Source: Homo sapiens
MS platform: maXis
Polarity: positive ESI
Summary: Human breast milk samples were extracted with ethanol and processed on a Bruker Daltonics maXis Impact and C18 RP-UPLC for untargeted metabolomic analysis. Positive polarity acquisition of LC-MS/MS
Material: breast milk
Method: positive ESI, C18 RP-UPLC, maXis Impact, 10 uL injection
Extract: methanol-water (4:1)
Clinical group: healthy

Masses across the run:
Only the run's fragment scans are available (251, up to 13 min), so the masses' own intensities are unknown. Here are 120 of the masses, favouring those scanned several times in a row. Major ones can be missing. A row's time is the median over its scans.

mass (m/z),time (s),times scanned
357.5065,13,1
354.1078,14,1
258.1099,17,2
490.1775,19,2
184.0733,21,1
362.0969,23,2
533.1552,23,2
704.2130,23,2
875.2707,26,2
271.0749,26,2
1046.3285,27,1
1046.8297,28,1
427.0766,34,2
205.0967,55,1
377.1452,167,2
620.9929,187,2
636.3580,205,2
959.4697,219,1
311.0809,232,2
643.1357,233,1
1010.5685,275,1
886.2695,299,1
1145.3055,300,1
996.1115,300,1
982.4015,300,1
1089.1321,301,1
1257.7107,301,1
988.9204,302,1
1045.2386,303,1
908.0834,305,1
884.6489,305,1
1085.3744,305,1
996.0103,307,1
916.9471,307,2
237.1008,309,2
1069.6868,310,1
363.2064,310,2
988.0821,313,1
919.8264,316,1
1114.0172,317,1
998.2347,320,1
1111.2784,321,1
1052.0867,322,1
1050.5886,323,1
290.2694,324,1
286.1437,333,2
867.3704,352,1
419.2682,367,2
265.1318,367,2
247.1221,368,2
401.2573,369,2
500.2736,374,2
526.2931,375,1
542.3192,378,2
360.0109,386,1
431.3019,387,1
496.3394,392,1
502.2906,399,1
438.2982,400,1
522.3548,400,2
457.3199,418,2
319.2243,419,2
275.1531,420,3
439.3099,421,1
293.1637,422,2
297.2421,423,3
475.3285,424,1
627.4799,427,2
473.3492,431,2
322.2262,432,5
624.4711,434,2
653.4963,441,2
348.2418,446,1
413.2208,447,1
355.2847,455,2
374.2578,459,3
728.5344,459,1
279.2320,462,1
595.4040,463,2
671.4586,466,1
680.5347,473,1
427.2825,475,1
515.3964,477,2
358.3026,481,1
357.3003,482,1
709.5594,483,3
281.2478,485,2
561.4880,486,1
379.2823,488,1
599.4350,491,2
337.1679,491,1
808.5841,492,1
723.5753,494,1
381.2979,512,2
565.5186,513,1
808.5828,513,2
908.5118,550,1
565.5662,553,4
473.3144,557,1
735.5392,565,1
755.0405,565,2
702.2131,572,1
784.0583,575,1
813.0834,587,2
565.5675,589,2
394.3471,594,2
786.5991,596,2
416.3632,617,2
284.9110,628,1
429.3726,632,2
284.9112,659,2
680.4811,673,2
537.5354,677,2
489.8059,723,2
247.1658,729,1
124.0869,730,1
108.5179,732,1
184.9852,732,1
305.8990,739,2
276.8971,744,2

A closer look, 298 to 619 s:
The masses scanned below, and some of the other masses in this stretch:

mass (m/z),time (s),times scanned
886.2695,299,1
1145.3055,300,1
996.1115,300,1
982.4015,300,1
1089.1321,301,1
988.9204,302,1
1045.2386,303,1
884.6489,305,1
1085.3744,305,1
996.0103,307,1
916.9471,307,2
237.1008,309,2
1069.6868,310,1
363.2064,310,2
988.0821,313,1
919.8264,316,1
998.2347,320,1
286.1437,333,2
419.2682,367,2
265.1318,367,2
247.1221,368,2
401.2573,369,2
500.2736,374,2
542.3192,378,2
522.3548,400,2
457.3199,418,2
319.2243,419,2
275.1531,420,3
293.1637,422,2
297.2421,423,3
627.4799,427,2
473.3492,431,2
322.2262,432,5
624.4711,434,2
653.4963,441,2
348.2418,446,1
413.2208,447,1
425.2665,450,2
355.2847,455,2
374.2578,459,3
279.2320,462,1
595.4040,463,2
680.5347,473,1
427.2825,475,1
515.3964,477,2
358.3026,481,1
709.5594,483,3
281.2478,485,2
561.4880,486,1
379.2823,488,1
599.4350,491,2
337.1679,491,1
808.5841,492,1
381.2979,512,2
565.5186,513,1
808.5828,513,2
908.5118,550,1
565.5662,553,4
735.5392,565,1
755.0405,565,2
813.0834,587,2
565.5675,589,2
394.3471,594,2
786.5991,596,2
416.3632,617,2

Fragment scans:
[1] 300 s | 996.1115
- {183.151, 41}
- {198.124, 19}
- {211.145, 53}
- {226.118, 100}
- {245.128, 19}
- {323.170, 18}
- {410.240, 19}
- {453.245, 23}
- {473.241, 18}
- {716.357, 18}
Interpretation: Formula: undetermined. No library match.

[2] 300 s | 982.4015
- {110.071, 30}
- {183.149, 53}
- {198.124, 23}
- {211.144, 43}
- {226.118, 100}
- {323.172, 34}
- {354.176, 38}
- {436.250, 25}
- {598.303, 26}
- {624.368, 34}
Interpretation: Small ions: 110.071 C5H8N3+. Possible markers: 110.071 (histidine immonium). Formula: undetermined. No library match.

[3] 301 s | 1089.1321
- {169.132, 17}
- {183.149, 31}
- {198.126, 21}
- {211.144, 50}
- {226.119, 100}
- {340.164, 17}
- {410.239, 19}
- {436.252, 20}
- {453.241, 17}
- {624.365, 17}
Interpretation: Formula: undetermined. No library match.

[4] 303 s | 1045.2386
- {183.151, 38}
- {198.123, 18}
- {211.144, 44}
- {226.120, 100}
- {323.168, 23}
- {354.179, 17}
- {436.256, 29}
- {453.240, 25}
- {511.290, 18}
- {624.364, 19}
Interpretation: Formula: undetermined. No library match.

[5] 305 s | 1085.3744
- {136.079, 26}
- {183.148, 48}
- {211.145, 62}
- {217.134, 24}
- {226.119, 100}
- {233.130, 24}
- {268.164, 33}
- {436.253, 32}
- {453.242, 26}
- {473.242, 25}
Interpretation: Formula: undetermined. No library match.

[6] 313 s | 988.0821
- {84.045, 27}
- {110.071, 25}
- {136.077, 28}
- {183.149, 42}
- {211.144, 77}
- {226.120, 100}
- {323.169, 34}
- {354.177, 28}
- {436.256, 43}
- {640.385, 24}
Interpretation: Small ions: 110.071 C5H8N3+, 84.045 C4H6NO+. Possible markers: 110.071 (histidine immonium), 84.045 (glutamate or glutamine fragment). Formula: undetermined. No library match.

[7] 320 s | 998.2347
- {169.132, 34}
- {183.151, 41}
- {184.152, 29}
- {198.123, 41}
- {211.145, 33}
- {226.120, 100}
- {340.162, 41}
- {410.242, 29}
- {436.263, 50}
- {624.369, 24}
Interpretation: Formula: undetermined. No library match.

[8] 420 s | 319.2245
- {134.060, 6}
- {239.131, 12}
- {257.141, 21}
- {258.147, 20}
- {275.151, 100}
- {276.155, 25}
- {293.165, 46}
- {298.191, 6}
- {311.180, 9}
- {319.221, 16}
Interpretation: Ion formula C18H32NaO3+; adduct and structure open. This ion alone may not settle the call. Much of the strong signal is not assigned to this ion.

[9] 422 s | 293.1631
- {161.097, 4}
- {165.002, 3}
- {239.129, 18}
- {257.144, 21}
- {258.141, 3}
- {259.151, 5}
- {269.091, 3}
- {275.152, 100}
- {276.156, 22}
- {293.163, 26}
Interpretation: Precursor loses H2O to 275.152. Candidate ion formulas, none certain: C17H22N2NaO+ 0.14. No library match.

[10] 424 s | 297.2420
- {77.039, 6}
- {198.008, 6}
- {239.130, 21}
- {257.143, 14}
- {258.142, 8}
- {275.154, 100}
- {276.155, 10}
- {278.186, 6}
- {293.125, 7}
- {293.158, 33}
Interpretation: Best ion formula, uncertain: C18H33O3+. This scan alone may not settle the call. Much of the strong signal is not assigned to this ion.

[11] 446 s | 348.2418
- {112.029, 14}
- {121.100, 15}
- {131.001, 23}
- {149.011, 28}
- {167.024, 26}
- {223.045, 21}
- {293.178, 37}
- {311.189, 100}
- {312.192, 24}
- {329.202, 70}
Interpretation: Formula: undetermined. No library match.

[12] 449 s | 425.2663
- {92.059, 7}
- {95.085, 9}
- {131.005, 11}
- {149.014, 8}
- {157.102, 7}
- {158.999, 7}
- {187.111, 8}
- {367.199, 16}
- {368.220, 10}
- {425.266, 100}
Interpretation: Best ion formula, uncertain: C25H38NaO4+. This ion alone may not settle the call.

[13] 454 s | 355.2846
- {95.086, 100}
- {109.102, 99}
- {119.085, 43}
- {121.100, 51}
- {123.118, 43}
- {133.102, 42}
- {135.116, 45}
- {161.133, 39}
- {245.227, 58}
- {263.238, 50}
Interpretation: C21H39O4+; most likely C21H38O4 as [M+H]+. No structure assigned.
Peaks: m/z 95.086 C7H11+; m/z 109.102 C8H13+; m/z 119.085 C9H11+; m/z 123.118 C9H15+; m/z 133.102 C10H13+; m/z 135.116 C10H15+; m/z 161.133 C12H17+; m/z 245.227 C18H29+; m/z 263.238 C18H31O+ loss of C3H8O3

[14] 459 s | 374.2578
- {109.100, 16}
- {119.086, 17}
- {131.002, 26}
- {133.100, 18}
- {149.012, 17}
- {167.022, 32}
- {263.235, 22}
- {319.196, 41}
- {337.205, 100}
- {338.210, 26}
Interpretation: Small ions: 119.086 C9H11+. Formula: undetermined. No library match.

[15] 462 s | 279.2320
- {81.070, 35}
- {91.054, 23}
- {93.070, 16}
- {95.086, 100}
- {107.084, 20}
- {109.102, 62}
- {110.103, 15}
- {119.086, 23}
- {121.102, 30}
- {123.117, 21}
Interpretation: Probably FA 18:3, C18H30O2, as [M+H]+.
Peaks: m/z 81.070 C6H9+ loss of C12H22O2; m/z 91.054 C7H7+ loss of C11H24O2; m/z 93.070 C7H9+ loss of C11H22O2; m/z 95.086 C7H11+ loss of C11H20O2; m/z 109.102 C8H13+ loss of C10H18O2; m/z 119.086 C9H11+ loss of C9H20O2; m/z 123.117 C9H15+ loss of C9H16O2

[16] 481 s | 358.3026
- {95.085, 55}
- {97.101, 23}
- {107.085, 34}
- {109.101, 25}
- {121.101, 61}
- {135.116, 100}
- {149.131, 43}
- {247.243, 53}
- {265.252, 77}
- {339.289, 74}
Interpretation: Probably MG 18:1, C21H40O4, as [M+H]+. The selected precursor is its M+1 isotope peak.

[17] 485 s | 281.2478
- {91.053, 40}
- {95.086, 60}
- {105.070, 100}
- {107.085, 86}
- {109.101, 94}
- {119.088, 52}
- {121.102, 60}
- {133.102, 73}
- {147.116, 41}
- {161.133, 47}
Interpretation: C18H33O2+; most likely C18H32O2 as [M+H]+. No structure assigned.
Peaks: m/z 95.086 C7H11+ loss of C11H22O2; m/z 105.070 C8H9+; m/z 107.085 C8H11+ loss of C10H22O2; m/z 109.101 C8H13+ loss of C10H20O2; m/z 121.102 C9H13+ loss of C9H20O2; m/z 133.102 C10H13+; m/z 147.116 C11H15+

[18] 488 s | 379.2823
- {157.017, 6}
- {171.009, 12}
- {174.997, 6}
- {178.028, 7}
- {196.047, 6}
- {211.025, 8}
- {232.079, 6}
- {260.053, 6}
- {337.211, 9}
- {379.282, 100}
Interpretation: Ion formula C21H40NaO4+; adduct and structure open. This ion alone may not settle the call.

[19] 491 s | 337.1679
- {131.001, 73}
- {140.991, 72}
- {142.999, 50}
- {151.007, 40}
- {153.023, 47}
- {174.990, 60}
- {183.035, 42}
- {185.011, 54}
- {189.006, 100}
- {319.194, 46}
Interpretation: Reads as metal adduct ion. This scan alone may not settle the call.

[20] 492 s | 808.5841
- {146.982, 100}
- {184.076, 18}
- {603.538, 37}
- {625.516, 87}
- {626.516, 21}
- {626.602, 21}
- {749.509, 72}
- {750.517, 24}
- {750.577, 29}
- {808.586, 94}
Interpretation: Best ion formula, uncertain: C46H83NO8P+. Class: Glycerophospholipids.
Peaks: m/z 184.076 C12H10NO+; m/z 625.516 C34H74O7P+ loss of C12H9NO; m/z 749.509 C43H74O8P+ loss of C3H9N; m/z 750.517 C43H75O8P+•; m/z 750.577 C44H81NO6P+ loss of C2H2O2; m/z 808.586 C46H83NO8P+ (precursor)

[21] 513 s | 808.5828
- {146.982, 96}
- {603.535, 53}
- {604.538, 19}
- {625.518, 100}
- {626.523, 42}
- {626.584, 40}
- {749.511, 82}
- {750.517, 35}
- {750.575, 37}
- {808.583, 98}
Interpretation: Best ion formula, uncertain: C46H83NO8P+. Class: Glycerophospholipids.
Peaks: m/z 603.535 C39H71O4+; m/z 749.511 C43H74O8P+ loss of C3H9N; m/z 750.517 C43H75O8P+•; m/z 808.583 C46H83NO8P+ (precursor)

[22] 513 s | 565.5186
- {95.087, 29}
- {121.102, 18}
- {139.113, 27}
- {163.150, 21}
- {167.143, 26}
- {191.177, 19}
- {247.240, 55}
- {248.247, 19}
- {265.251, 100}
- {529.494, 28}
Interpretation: Ion formula C36H69O4+; adduct and structure open. This scan alone may not settle the call.

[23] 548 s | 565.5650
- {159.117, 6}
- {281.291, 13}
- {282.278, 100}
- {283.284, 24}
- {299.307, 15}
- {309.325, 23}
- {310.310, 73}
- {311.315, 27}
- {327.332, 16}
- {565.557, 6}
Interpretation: Likely N-[2-(hexadecanoylamino)ethyl]octadecanamide, CCCCCCCCCCCCCCCCCC(=O)NCCNC(=O)CCCCCCCCCCCCCCC or a close isomer (C36H72N2O2, [M+H]+). Class: Fatty Acyls. This scan alone may not settle the call.
Peaks: m/z 159.117 C12H15+; m/z 282.278 C18H36NO+; m/z 299.307 C18H39N2O+; m/z 309.325 C20H41N2+; m/z 310.310 C20H40NO+

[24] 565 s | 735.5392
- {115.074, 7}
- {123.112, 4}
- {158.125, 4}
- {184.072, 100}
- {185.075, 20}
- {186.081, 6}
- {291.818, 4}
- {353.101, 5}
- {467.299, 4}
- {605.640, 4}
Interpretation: Best ion formula, uncertain: C42H76N2O6P+. This scan alone may not settle the call.

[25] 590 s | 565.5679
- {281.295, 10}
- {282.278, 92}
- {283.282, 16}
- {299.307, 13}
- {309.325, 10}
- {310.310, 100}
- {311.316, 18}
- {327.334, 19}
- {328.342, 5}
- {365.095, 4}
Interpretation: Likely N-[2-(hexadecanoylamino)ethyl]octadecanamide, CCCCCCCCCCCCCCCCCC(=O)NCCNC(=O)CCCCCCCCCCCCCCC or a close isomer (C36H72N2O2, [M+H]+). Class: Fatty Acyls.
Peaks: m/z 281.295 C18H37N2+; m/z 282.278 C18H36NO+; m/z 299.307 C18H39N2O+; m/z 309.325 C20H41N2+; m/z 310.310 C20H40NO+

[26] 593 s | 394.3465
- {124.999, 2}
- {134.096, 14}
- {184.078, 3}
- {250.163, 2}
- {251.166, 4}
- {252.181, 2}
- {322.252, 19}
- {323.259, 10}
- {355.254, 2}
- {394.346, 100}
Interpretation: Likely DODPA, CC(C)(C)CC(C)(C)c1ccc(Nc2ccc(C(C)(C)CC(C)(C)C)cc2)cc1 or a close isomer (C28H43N, [M+H]+). Class: Benzene and substituted derivatives. This scan alone may not settle the call.
Structure candidates for C28H43N [M+H]+, most likely first: 0.43 DODPA, CC(C)(C)CC(C)(C)c1ccc(Nc2ccc(C(C)(C)CC(C)(C)C)cc2)cc1; 0.12 CCCCCC(C)(C)c1ccc(Nc2ccc(C(C)(C)CCCCC)cc2)cc1; 0.04 CCC(C)(C)C(C)(C)c1ccc(Nc2ccc(C(C)(C)C(C)(C)CC)cc2)cc1; 0.03 CCCC(C)C(C)(C)c1ccc(Nc2ccc(C(C)(C)C(C)CCC)cc2)cc1; 0.38 other
Peaks: m/z 134.096 C9H12N+; m/z 322.252 C23H32N+ loss of C5H12; m/z 323.259 C23H33N+•; m/z 394.346 C28H44N+ (precursor)

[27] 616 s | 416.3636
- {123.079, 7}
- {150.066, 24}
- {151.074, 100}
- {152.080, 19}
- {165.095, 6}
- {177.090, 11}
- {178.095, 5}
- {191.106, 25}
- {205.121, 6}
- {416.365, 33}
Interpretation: Candidate ion formulas, none certain: C26H46N3O+ 0.30. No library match.

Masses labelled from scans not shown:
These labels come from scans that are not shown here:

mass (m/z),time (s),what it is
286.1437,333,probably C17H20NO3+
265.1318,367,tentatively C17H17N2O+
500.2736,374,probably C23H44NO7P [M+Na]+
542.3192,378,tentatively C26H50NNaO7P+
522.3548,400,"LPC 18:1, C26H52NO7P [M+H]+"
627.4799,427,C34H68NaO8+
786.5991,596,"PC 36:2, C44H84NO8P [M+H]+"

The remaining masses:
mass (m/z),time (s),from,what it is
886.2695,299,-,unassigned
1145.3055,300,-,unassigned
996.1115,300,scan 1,unassigned
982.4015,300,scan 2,unassigned
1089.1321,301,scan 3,unassigned
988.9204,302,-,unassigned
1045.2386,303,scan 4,unassigned
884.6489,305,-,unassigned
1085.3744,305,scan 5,unassigned
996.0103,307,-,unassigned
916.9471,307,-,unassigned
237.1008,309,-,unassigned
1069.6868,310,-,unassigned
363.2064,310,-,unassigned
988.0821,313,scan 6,unassigned
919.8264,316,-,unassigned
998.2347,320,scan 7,unassigned
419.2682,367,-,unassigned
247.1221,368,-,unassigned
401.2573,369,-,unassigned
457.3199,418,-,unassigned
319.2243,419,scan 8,probably C18H32NaO3+ (the spectrum may be mixed)
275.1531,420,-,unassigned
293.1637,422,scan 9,unassigned
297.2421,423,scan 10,tentatively C18H33O3+ (the spectrum may be mixed)
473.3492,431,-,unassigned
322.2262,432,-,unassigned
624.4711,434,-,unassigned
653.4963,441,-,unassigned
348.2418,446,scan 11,unassigned
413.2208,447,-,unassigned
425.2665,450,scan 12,tentatively C25H38NaO4+
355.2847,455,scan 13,probably C21H38O4 [M+H]+
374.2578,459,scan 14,unassigned
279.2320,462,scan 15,"likely FA 18:3, C18H30O2 [M+H]+"
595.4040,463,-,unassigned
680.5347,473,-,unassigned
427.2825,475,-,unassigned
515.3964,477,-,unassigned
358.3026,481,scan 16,perhaps an isotope peak of C21H41O4+
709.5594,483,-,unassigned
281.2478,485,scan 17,probably C18H32O2 [M+H]+
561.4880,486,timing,probably [2M+H]+ of the molecule that gives 281.2478 (C18H32O2)
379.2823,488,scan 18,probably C21H40NaO4+
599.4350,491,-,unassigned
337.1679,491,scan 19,probably a metal adduct ion
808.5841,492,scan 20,tentatively C46H83NO8P+
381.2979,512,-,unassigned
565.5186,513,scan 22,probably C36H69O4+
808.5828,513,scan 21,tentatively C46H83NO8P+
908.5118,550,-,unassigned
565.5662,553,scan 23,"likely N-[2-(hexadecanoylamino)ethyl]octadecanamide or an isomer, C36H72N2O2 [M+H]+, usually a lab contaminant"
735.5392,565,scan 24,tentatively C42H76N2O6P+
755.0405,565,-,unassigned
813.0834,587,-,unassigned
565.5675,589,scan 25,"likely N-[2-(hexadecanoylamino)ethyl]octadecanamide or an isomer, C36H72N2O2 [M+H]+, usually a lab contaminant"
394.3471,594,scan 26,"likely DODPA or an isomer, C28H43N [M+H]+, usually a lab contaminant"
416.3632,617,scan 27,unassigned

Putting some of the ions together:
- At 485 s, 2 masses probably come from one molecule, C18H32O2: 281.2478 [M+H]+ and 561.4880 [2M+H]+.